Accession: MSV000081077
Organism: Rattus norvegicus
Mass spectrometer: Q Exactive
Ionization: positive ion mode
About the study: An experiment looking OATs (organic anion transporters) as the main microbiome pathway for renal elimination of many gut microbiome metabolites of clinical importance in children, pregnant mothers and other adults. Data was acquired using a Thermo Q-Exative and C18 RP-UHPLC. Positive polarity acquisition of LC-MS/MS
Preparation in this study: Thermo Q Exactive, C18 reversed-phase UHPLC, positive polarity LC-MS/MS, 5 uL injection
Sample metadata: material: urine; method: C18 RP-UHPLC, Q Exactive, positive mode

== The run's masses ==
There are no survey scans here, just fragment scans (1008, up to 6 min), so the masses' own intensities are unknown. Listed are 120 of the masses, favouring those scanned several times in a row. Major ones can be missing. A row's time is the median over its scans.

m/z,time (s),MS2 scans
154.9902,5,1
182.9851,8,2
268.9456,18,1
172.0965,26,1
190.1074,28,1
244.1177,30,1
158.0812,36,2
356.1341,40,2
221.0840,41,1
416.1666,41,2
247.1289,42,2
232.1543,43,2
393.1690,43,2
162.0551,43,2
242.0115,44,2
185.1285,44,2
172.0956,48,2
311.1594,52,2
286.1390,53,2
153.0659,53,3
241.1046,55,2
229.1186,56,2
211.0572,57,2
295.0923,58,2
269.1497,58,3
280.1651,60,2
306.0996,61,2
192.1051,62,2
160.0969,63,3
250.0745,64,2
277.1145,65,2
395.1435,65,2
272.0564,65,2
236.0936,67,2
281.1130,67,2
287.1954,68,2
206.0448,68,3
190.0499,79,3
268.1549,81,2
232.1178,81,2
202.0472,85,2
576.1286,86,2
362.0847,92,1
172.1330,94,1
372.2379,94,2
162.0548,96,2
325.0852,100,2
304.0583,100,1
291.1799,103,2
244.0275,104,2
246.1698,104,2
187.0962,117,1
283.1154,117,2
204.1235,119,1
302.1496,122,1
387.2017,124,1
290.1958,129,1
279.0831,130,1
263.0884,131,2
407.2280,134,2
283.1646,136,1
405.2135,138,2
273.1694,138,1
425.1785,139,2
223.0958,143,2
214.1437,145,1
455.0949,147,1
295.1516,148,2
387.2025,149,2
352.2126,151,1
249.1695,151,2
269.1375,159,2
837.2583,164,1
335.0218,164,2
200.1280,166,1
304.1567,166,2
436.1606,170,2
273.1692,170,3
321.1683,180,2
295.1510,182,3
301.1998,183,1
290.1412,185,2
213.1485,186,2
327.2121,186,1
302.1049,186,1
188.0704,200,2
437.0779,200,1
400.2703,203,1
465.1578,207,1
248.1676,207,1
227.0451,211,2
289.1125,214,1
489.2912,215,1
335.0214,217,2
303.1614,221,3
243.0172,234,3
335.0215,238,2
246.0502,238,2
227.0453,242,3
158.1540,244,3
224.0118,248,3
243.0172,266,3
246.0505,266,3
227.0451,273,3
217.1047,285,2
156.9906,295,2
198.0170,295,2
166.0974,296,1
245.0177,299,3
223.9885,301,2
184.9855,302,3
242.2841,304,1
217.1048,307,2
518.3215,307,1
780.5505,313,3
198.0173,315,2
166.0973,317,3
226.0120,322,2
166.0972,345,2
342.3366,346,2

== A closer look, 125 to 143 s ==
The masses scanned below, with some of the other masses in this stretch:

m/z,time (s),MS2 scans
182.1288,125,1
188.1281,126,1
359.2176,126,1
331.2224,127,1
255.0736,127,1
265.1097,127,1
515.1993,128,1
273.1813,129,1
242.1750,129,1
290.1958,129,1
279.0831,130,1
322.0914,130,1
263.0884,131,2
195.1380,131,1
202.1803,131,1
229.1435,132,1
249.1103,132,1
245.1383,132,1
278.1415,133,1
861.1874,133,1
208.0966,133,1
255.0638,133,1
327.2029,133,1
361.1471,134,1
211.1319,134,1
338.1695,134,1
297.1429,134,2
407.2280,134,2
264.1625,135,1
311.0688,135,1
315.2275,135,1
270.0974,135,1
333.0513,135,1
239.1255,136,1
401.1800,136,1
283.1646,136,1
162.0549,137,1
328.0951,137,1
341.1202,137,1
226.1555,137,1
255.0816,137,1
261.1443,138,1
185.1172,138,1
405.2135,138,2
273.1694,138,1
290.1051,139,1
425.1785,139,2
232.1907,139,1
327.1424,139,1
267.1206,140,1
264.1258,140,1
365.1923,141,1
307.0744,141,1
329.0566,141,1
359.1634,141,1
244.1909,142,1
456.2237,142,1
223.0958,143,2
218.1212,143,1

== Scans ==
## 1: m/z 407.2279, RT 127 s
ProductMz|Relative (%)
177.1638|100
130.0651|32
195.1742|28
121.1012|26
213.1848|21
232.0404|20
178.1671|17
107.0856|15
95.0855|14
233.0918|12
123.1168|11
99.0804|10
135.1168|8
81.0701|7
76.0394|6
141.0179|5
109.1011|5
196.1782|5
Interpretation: Peaks explained: 213.1848 C13H25O2+, 195.1742 C13H23O+, 177.1638 C13H21+, 121.1012 C9H13+. Ion C19H35O9+, likely [M+H]+ of C19H34O9; structure open. Estimated probability 0.93.

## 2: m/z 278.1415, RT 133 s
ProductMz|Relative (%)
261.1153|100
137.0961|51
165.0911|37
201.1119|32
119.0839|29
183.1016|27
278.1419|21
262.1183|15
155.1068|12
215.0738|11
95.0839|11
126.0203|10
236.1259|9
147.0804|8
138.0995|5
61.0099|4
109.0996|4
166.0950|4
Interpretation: Peaks explained: 261.1153 C12H21O4S+, 137.0961 C9H13O+. Ion C12H24NO4S+, likely [M+NH4]+ of C12H20O4S; structure open. Estimated probability 0.96.

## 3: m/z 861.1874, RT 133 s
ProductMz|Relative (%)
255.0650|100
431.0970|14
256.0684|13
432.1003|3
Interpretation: Peaks explained: 431.0970 C21H19O10+, 255.0650 C15H11O4+. The ion is C42H37O20+. Estimated probability 0.97.
Possible structures for C21H18O10 [2M+H]+ (probability):
- O=C(O)C1OC(Oc2cc(O)c3c(=O)cc(-c4ccccc4)oc3c2)C(O)C(O)C1O 13%
- daidzein-7-o-glucuronide, O=C(O)C1OC(Oc2ccc3c(=O)c(-c4ccc(O)cc4)coc3c2)C(O)C(O)C1O 11%
- Daidzein 4'-O-glucuronide, O=C(O)C1OC(Oc2ccc(-c3coc4cc(O)ccc4c3=O)cc2)C(O)C(O)C1O 4%
- something else 72%

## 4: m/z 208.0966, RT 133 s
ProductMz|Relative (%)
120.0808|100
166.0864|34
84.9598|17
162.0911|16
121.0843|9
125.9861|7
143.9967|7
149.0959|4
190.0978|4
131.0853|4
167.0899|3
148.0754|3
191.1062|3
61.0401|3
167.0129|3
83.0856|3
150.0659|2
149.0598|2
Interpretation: Losses: C2H2O (ketene) to 166.0864, CH2O2 (formic acid (or H2O + CO)) to 162.0911. Marker ions: 120.0808 phenylalanine immonium. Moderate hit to N-acetylphenylalanine, CC(=O)NC(Cc1ccccc1)C(=O)O; C11H13NO3 as [M+H]+. The formula is firmer than the structure. Class: Carboxylic acids and derivatives.

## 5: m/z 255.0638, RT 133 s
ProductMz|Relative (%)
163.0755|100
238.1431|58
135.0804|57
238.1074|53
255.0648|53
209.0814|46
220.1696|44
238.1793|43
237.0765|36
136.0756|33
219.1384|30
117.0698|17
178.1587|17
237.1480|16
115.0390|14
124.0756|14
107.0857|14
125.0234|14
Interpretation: Best ion formula, uncertain: C15H11O4+. May be an in-source fragment. Much of the strong signal is not assigned to this ion.

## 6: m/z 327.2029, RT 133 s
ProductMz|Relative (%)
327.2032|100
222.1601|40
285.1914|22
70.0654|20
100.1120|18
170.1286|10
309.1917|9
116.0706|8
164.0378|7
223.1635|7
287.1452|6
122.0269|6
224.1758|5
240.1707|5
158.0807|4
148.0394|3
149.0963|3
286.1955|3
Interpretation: Neutral losses: H2O to 309.1917, C2H2O to 285.1914. Ion C15H27N4O4+, likely [M+H]+ of C15H26N4O4; structure open. Estimated probability 0.89. Class: Carboxylic acids and derivatives.

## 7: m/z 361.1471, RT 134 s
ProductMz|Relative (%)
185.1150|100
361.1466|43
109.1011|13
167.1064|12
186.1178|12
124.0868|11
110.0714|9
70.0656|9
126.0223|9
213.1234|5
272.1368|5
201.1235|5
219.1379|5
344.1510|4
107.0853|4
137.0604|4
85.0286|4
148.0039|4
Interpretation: Neutral losses: C6H8O6 to 185.1150. Ion C14H26NaO9+, likely [M+Na]+ of C14H26O9; structure open. Estimated probability 0.90. Class: Organooxygen compounds. This ion alone may not settle the call.

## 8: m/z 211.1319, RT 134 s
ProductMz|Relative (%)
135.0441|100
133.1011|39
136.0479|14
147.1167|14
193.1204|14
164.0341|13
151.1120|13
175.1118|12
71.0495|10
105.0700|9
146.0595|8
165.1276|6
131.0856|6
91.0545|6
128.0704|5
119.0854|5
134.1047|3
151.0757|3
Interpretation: Neutral losses: H2O to 193.1204, 2 H2O to 175.1118, CH2O2 + H2O to 147.1167. The ion is C12H19O3+. A better scan would help confirm this. Much of the strong signal is not assigned to this ion.

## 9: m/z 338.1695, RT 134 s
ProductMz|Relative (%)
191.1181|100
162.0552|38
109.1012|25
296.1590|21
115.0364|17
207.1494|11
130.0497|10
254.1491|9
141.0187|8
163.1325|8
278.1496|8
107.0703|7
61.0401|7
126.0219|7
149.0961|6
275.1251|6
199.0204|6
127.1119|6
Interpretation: Neutral losses: C2H2O to 296.1590. Fragments with one fitting formula: 163.1325 C8H19O3+, 141.0187 C6H5O4+, 130.0497 C5H8NO3+, 109.1012 C8H13+, 107.0703 C4H11O3+. Formula: undetermined. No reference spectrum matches.

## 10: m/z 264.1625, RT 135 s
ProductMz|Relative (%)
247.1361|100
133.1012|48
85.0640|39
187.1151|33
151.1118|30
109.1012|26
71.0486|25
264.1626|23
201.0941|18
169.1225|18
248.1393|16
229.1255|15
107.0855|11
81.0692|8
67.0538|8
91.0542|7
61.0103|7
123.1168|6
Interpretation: Neutral losses: NH3 to 247.1361, H2O + NH3 to 229.1255. Fragment formulas: 247.1361 C12H23O3S+, 133.1012 C10H13+, 85.0640 C5H9O+. Best ion formula, uncertain: C12H26NO3S+. Estimated probability 0.65.

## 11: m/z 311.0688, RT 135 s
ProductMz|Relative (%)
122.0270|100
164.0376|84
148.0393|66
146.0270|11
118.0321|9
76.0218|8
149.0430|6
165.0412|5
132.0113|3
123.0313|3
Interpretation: Assigned ions: 164.0376 C5H10NO3S+, 122.0270 C3H8NO2S+. Ion C13H15N2O5S+, likely [M+H]+ of C13H14N2O5S; structure open. Estimated probability 0.98. Class: Carboxylic acids and derivatives.

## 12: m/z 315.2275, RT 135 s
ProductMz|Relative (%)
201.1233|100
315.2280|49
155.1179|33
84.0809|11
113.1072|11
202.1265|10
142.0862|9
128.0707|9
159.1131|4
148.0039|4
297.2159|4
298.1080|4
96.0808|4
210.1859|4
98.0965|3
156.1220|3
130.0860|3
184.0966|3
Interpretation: Assigned product ions: 201.1233 C9H17N2O3+, 155.1179 C8H15N2O+, 84.0809 C5H10N+. Ion C16H31N2O4+, likely [M+H]+ of C16H30N2O4; structure open. Estimated probability 0.97. Class: Carboxylic acids and derivatives.
Possible structures for C16H30N2O4 [M+H]+ (probability):
- CCCCCC(=O)CCNCCCCC(NC(C)=O)C(=O)O (in silico) 15%
- something else 85%

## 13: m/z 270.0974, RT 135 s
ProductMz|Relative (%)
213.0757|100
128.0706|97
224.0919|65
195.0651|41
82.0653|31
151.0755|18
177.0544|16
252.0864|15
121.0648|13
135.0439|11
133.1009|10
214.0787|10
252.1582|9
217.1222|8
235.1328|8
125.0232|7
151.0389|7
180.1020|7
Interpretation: Assigned ions: 213.0757 C10H13O5+, 128.0706 C6H10NO2+. Ion C12H16NO6+, likely [M+H]+ of C12H15NO6; structure open. Estimated probability 0.91.

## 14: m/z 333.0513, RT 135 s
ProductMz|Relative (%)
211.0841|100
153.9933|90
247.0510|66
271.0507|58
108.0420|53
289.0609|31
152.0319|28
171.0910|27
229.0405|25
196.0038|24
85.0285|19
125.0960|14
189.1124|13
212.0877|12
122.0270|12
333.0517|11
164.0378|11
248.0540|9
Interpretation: Elutes with scan 11, and together they fit one molecule, C13H14N2O5S, as [M+H]+ there and [M+Na]+ here. The ion is then C13H14N2NaO5S+.

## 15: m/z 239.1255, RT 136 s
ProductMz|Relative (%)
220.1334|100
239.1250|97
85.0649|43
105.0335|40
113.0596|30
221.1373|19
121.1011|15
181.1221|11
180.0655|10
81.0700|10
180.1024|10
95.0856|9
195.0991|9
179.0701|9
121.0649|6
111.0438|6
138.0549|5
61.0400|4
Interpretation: Best ion formula, uncertain: C11H20NaO4+. The call may need more than this one scan. Estimated probability 0.73.

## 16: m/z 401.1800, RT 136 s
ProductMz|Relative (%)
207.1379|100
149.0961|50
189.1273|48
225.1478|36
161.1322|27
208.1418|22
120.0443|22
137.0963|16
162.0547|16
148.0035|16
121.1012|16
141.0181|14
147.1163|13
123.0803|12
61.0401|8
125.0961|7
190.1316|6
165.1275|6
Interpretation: Peaks explained: 225.1478 C13H21O3+, 207.1379 C13H19O2+, 189.1273 C13H17O+, 161.1322 C12H17+, 149.0961 C10H13O+, 137.0963 C9H13O+. Ion C19H29O9+, likely [M+H]+ of C19H28O9; structure open. Estimated probability 0.91.

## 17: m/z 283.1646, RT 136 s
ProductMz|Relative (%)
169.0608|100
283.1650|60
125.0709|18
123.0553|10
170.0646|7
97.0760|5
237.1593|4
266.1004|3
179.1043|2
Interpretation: Assigned ions: 169.0608 C7H9N2O3+, 125.0709 C6H9N2O+, 123.0553 C6H7N2O+, 97.0760 C5H9N2+. Formula C14H22N2O4 ([M+H]+), rings plus double bonds: 5. No structure assigned.

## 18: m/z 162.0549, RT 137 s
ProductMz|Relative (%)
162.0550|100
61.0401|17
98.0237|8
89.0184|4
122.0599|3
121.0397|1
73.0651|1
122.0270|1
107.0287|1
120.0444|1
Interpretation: The ion is C9H8NO2+. This ion alone may not settle the call.

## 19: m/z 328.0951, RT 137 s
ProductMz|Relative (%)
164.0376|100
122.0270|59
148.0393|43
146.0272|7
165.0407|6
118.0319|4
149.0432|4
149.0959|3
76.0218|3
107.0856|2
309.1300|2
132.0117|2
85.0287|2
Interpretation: Elutes with scan 11, and the two masses fit one molecule, C13H14N2O5S, as [M+H]+ there and [M+NH4]+ here. The ion is then C13H18N3O5S+.

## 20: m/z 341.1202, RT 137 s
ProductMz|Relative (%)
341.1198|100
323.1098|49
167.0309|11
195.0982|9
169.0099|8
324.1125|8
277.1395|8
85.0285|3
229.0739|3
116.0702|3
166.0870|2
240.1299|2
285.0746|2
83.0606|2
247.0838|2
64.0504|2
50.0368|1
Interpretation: Neutral losses: H2O to 323.1098. Fragments with one fitting formula: 116.0702 C5H10NO2+, 85.0285 C4H5O2+. Formula: undetermined. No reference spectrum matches.

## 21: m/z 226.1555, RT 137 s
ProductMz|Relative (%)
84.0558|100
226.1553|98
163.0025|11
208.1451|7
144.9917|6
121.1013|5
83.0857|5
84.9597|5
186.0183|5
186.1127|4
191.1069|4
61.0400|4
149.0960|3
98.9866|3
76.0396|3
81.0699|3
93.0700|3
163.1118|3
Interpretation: Assigned ions: 208.1451 C11H18N3O+, 121.1013 C9H13+, 84.0558 C3H6N3+, 83.0857 C6H11+. Ion C11H20N3O2+, likely [M+H]+ of C11H19N3O2; structure open. Estimated probability 0.79.
Possible structures for C11H19N3O2 [M+H]+ (probability):
- CC(C)=CCCC(C(=O)O)C1CNC(N)=N1 17%
- CC1CCCC(C2CNC(N)=N2)C(=O)OC1 5%
- something else 78%

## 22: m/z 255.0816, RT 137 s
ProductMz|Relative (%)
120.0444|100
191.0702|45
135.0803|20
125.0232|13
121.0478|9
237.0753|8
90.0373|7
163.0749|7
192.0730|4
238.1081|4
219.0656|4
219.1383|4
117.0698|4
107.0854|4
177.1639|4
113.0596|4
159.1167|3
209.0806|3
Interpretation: Fragments with one fitting formula: 135.0803 C9H11O+, 125.0232 C6H5O3+. Formula: undetermined. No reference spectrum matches.

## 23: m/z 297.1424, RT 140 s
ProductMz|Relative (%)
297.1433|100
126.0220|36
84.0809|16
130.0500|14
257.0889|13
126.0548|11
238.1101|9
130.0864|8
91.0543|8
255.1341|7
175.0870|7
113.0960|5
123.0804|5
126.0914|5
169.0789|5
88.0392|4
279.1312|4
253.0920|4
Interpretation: Neutral losses: H2O to 279.1312. Fragments with one fitting formula: 130.0864 C6H12NO2+, 130.0500 C5H8NO3+, 126.0548 C6H8NO2+, 91.0543 C7H7+, 84.0809 C5H10N+. Often a marker: 91.0543 (benzyl or tropylium), 84.0809 (lysine or pipecolate immonium); isomers are possible. Formula: undetermined. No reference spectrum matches.

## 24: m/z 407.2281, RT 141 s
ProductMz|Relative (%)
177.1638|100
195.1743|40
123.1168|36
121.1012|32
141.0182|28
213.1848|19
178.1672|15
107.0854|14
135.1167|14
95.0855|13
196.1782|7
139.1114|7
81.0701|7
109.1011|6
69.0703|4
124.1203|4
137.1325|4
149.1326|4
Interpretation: Fragment formulas: 195.1743 C13H23O+, 177.1638 C13H21+, 123.1168 C9H15+, 121.1012 C9H13+. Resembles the [M+H]+ spectrum of a known compound (CC(O)CCC1C(COC2OC(CO)C(O)C(O)C2O)CC(O)CC1(C)C, m/z 393.2483); the precursor differs by +O -H2. Likely C19H34O9, observed as [M+H]+. Most simply CH2 oxidized to a carbonyl, position undetermined. Treat the relationship as a lead only.

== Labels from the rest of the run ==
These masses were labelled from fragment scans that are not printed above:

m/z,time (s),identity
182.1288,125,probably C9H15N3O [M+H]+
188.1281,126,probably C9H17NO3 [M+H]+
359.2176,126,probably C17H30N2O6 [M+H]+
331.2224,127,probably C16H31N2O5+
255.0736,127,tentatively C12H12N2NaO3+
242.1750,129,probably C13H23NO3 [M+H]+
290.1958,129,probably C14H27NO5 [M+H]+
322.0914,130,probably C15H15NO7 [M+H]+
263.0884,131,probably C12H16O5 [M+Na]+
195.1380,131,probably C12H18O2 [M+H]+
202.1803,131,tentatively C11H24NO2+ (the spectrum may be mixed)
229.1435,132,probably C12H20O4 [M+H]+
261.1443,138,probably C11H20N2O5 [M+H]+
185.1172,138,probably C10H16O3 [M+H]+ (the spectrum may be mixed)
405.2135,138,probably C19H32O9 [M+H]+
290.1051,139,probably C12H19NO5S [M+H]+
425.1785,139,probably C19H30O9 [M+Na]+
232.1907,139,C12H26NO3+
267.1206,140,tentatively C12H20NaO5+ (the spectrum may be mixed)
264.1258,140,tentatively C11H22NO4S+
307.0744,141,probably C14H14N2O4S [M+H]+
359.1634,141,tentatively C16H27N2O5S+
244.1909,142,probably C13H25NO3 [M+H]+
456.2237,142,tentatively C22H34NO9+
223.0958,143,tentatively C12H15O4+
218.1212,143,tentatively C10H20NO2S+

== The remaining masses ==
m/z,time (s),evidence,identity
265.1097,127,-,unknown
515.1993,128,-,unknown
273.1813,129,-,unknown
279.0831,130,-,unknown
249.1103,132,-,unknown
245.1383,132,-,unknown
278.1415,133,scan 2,probably C12H20O4S [M+NH4]+
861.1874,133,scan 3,C42H37O20+
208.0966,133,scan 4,"tentatively N-acetylphenylalanine or an isomer, C11H13NO3 [M+H]+"
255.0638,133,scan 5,tentatively C15H11O4+ (the spectrum may be mixed)
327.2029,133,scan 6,probably C15H26N4O4 [M+H]+
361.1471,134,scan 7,probably C14H26O9 [M+Na]+
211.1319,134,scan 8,probably C12H19O3+ (the spectrum may be mixed)
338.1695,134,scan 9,unknown
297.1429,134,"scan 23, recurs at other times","unknown (perhaps background, or a peak's tail)"
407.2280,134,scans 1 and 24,probably C19H34O9 [M+H]+
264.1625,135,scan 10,tentatively C12H26NO3S+
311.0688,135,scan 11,probably C13H14N2O5S [M+H]+
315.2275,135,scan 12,probably C16H30N2O4 [M+H]+
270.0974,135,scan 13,probably C12H15NO6 [M+H]+
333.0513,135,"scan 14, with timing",probably [M+Na]+ of the molecule that gives 311.0688 (C13H14N2O5S)
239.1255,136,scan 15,tentatively C11H20NaO4+
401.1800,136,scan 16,probably C19H28O9 [M+H]+
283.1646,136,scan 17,probably C14H22N2O4 [M+H]+
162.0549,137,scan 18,probably C9H8NO2+
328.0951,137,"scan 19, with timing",probably [M+NH4]+ of the molecule that gives 311.0688 (C13H14N2O5S)
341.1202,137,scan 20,unknown
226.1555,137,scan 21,probably C11H19N3O2 [M+H]+
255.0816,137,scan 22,unknown
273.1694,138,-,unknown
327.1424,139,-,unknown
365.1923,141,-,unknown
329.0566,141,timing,probably [M+Na]+ of the molecule that gives 307.0744 (C14H14N2O4S)

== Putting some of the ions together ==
- At 135 s, 3 masses probably come from one molecule, C13H14N2O5S: 311.0688 [M+H]+, 333.0513 [M+Na]+ and 328.0951 [M+NH4]+.
- At 141 s, 2 masses probably come from one molecule, C14H14N2O4S: 307.0744 [M+H]+ and 329.0566 [M+Na]+.